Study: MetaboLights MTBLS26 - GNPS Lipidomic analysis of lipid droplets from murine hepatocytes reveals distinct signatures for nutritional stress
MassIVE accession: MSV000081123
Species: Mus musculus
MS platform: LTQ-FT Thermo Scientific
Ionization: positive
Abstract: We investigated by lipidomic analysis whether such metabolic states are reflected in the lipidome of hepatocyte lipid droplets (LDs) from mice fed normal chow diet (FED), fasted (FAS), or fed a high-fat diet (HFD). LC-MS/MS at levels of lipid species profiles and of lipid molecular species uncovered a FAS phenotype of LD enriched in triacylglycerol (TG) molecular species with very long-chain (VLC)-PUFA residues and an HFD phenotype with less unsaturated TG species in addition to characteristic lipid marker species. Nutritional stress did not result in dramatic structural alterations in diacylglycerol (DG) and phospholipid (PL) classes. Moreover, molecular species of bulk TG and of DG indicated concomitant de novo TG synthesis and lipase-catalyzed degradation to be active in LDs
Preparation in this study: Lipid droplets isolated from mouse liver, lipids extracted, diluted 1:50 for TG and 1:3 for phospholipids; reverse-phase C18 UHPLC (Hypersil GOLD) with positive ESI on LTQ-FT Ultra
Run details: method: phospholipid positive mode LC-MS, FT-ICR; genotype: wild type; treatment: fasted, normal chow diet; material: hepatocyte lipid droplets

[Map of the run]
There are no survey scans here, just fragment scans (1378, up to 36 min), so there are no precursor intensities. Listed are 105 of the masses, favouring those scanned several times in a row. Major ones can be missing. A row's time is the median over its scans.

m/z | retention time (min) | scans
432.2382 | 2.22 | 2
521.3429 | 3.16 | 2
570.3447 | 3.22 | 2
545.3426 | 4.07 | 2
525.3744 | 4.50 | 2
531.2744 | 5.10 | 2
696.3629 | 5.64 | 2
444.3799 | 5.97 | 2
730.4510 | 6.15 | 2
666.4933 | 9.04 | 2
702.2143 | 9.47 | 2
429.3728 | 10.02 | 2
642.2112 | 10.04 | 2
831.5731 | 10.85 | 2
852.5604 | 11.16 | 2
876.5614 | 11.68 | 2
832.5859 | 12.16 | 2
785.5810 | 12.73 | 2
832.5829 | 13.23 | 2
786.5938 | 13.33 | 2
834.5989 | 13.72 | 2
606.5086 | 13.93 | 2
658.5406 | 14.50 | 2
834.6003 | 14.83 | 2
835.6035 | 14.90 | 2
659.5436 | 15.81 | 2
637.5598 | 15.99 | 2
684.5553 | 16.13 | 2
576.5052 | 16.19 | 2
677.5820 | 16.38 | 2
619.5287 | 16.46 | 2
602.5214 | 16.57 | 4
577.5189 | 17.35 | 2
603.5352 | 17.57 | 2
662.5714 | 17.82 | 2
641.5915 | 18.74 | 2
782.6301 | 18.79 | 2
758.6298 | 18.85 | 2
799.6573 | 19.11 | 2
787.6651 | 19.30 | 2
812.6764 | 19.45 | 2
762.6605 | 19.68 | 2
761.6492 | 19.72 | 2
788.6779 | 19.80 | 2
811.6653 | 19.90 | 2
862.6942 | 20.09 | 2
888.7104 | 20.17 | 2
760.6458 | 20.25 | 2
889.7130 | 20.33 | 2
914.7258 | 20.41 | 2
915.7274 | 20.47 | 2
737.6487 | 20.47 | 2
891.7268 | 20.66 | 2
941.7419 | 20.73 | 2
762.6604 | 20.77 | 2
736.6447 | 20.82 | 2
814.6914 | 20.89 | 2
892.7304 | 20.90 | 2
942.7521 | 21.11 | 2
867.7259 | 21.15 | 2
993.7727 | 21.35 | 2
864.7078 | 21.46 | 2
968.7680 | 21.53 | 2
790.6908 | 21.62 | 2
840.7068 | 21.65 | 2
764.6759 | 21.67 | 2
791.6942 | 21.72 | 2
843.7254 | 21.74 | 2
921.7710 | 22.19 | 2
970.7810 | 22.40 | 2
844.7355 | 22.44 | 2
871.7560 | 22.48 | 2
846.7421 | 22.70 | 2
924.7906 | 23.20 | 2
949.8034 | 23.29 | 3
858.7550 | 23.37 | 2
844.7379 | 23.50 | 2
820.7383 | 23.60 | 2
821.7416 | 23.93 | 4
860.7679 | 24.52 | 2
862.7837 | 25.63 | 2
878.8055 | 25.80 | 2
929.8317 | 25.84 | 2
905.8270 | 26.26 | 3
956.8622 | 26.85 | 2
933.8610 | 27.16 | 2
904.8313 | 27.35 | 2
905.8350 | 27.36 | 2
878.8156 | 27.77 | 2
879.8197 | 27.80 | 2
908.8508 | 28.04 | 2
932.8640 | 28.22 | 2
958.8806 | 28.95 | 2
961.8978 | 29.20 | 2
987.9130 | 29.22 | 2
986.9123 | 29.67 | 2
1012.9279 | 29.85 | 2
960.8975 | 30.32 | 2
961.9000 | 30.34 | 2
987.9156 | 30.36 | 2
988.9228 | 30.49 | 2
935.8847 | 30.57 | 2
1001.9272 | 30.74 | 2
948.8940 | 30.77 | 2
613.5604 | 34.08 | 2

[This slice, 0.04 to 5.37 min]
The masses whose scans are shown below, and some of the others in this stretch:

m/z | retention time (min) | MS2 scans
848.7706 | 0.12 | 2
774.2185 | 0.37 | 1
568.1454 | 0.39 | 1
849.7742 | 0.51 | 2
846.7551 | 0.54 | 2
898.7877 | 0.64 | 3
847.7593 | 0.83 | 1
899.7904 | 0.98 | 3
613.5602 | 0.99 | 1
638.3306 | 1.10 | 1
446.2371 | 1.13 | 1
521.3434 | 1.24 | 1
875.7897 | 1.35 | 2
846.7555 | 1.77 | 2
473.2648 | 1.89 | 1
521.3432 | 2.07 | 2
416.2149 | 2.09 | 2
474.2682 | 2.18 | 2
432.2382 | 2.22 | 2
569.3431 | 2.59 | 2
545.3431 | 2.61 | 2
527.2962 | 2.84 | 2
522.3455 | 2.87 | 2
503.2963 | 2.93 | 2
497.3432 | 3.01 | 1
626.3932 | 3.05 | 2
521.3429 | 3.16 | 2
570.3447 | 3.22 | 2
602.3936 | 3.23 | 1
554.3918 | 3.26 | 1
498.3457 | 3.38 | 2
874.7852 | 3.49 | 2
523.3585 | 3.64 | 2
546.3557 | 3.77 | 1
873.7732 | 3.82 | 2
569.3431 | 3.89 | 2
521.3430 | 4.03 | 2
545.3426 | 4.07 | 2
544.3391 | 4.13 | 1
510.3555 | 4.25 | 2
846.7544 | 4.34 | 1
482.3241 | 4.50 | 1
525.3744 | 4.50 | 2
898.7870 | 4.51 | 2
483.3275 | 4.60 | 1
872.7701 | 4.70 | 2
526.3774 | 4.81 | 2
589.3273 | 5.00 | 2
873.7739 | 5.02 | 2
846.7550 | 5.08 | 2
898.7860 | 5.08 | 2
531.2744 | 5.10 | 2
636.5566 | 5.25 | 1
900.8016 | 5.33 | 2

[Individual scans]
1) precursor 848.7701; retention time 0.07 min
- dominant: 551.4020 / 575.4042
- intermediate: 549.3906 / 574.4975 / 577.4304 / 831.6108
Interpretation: Best ion formula, uncertain: C53H102NO6+. Much of the strong signal is not assigned to this ion.

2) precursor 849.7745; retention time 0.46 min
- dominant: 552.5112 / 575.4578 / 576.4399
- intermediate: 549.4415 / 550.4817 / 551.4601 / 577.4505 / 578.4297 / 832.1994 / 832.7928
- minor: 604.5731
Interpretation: Best ion formula, uncertain: C57H101O4+. Much of the strong signal is not assigned to this ion.

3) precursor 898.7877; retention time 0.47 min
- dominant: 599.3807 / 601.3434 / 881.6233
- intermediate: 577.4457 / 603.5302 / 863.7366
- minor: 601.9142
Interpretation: Best ion formula, uncertain: C57H104NO6+. Much of the strong signal is not assigned to this ion.

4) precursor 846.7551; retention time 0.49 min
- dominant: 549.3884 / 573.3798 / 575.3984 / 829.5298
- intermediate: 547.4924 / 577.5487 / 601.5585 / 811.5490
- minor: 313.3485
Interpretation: Best ion formula, uncertain: C53H100NO6+. A better scan would help confirm this. Much of the strong signal is not assigned to this ion.

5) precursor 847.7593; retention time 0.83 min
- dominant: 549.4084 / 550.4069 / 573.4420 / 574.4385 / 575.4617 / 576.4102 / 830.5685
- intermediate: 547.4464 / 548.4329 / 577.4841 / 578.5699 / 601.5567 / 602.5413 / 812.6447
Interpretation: Best ion formula, uncertain: C53H100NO6+. The selected precursor is its M+1 isotope peak.

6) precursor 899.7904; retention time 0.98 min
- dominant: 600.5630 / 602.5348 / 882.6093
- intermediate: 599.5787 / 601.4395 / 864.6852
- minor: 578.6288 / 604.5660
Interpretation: Best ion formula, uncertain: C57H104NO6+. The selected precursor is its M+1 isotope peak.

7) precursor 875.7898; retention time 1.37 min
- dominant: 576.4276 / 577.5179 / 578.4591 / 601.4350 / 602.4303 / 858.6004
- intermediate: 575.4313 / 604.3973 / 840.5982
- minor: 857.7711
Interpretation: Best ion formula, uncertain: C55H104NO6+. The selected precursor is its M+1 isotope peak.

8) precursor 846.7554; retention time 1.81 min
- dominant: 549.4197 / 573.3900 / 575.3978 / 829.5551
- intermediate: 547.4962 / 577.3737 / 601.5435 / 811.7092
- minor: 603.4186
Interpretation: Best ion formula, uncertain: C53H100NO6+. A better scan would help confirm this. Much of the strong signal is not assigned to this ion.

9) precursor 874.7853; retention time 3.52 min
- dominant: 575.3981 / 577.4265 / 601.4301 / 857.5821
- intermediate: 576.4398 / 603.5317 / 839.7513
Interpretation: Best ion formula, uncertain: C55H104NO6+. Much of the strong signal is not assigned to this ion.

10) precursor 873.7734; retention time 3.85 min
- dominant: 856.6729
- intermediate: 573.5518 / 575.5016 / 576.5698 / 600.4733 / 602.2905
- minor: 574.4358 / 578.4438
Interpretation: Best ion formula, uncertain: C55H102NO6+. The selected precursor is its M+1 isotope peak.

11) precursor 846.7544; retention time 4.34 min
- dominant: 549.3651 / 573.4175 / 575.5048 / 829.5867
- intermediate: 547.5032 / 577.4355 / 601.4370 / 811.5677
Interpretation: Best ion formula, uncertain: C53H100NO6+. Much of the strong signal is not assigned to this ion.

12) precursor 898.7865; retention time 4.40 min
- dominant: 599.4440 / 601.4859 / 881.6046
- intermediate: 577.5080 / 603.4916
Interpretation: Best ion formula, uncertain: C55H105NNaO6+. Another ion of the same compound would help confirm this. Much of the strong signal is not assigned to this ion.

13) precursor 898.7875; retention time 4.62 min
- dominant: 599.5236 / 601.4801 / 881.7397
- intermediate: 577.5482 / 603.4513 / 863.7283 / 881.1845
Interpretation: Best ion formula, uncertain: C57H104NO6+.

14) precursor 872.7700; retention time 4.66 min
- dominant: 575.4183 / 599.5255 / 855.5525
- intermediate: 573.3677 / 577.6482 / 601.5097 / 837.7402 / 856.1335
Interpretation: Best ion formula, uncertain: C55H102NO6+. Much of the strong signal is not assigned to this ion.

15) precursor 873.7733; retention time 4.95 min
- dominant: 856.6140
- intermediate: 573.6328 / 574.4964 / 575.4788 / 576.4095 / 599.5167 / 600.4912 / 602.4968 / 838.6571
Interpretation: Best ion formula, uncertain: C55H102NO6+. The selected precursor is its M+1 isotope peak.

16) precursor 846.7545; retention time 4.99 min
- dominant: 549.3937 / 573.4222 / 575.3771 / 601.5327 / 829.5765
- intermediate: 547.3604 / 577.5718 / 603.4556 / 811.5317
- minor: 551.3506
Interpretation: Best ion formula, uncertain: C53H100NO6+. A better scan would help confirm this. Much of the strong signal is not assigned to this ion.

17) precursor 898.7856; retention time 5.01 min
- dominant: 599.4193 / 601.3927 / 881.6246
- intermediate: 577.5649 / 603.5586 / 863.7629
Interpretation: Best ion formula, uncertain: C57H104NO6+. Much of the strong signal is not assigned to this ion.

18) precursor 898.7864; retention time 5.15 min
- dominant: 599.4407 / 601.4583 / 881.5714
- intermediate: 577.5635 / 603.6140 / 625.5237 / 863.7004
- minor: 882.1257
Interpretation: The ion is C57H104NO6+. A better scan would help confirm this. Much of the strong signal is not assigned to this ion.

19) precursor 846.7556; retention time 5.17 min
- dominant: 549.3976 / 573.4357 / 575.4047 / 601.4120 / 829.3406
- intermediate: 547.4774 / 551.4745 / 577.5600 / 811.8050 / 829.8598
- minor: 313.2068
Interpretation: Best ion formula, uncertain: C53H100NO6+. Much of the strong signal is not assigned to this ion.

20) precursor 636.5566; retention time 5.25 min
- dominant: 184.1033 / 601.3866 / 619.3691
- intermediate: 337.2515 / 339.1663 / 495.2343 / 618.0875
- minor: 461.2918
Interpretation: Best ion formula, uncertain: C39H74NO5+. Much of the strong signal is not assigned to this ion.

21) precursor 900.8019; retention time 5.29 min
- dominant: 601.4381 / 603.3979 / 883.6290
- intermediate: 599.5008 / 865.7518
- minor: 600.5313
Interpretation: Best ion formula, uncertain: C57H106NO6+. Much of the strong signal is not assigned to this ion.

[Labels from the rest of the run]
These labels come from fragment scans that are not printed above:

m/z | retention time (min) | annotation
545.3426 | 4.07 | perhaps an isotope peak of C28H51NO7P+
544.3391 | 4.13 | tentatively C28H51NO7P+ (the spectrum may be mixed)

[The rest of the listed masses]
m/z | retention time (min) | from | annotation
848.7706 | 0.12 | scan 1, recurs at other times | tentatively C53H102NO6+ (the spectrum may be mixed) (perhaps background, or a peak's tail)
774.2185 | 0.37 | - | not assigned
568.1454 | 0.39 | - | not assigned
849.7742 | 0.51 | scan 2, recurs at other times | tentatively C57H101O4+ (the spectrum may be mixed) (perhaps background, or a peak's tail)
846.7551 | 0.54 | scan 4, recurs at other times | tentatively C53H100NO6+ (the spectrum may be mixed) (perhaps background, or a peak's tail)
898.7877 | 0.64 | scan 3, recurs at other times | tentatively C57H104NO6+ (the spectrum may be mixed) (perhaps background, or a peak's tail)
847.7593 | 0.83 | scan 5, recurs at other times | perhaps an isotope peak of C53H100NO6+ (perhaps background, or a peak's tail)
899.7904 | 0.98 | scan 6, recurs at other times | perhaps an isotope peak of C57H104NO6+ (perhaps background, or a peak's tail)
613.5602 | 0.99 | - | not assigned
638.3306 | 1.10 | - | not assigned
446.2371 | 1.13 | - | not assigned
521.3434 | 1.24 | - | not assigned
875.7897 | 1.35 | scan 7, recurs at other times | perhaps an isotope peak of C55H104NO6+ (perhaps background, or a peak's tail)
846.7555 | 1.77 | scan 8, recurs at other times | tentatively C53H100NO6+ (the spectrum may be mixed) (perhaps background, or a peak's tail)
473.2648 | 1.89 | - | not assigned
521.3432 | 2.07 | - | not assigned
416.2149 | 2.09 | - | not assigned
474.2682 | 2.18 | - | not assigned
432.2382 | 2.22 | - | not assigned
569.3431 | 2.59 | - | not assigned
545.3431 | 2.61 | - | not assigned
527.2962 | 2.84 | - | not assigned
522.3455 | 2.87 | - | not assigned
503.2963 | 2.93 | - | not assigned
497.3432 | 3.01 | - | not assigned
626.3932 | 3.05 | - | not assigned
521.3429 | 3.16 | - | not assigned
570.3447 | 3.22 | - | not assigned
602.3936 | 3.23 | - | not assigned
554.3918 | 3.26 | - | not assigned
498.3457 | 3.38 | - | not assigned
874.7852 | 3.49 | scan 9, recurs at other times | tentatively C55H104NO6+ (the spectrum may be mixed) (perhaps background, or a peak's tail)
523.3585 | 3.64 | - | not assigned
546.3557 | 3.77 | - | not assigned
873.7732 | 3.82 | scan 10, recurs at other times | perhaps an isotope peak of C55H102NO6+ (perhaps background, or a peak's tail)
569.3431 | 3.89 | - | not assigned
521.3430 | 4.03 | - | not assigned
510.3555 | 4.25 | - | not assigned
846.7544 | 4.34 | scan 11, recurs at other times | tentatively C53H100NO6+ (the spectrum may be mixed) (perhaps background, or a peak's tail)
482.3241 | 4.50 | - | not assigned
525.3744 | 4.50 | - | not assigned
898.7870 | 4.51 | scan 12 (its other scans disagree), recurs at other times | tentatively C55H105NNaO6+ (the spectrum may be mixed) (perhaps background, or a peak's tail)
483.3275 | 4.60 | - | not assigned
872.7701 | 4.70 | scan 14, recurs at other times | tentatively C55H102NO6+ (the spectrum may be mixed) (perhaps background, or a peak's tail)
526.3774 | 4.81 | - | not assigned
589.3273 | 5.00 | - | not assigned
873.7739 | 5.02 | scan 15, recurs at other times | perhaps an isotope peak of C55H102NO6+ (perhaps background, or a peak's tail)
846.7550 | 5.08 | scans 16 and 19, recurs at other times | tentatively C53H100NO6+ (the spectrum may be mixed) (perhaps background, or a peak's tail)
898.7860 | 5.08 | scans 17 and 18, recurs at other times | tentatively C57H104NO6+ (the spectrum may be mixed) (perhaps background, or a peak's tail)
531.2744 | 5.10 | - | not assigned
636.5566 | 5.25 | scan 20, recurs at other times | tentatively C39H74NO5+ (the spectrum may be mixed) (perhaps background, or a peak's tail)
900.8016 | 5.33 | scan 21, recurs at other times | tentatively C57H106NO6+ (the spectrum may be mixed) (perhaps background, or a peak's tail)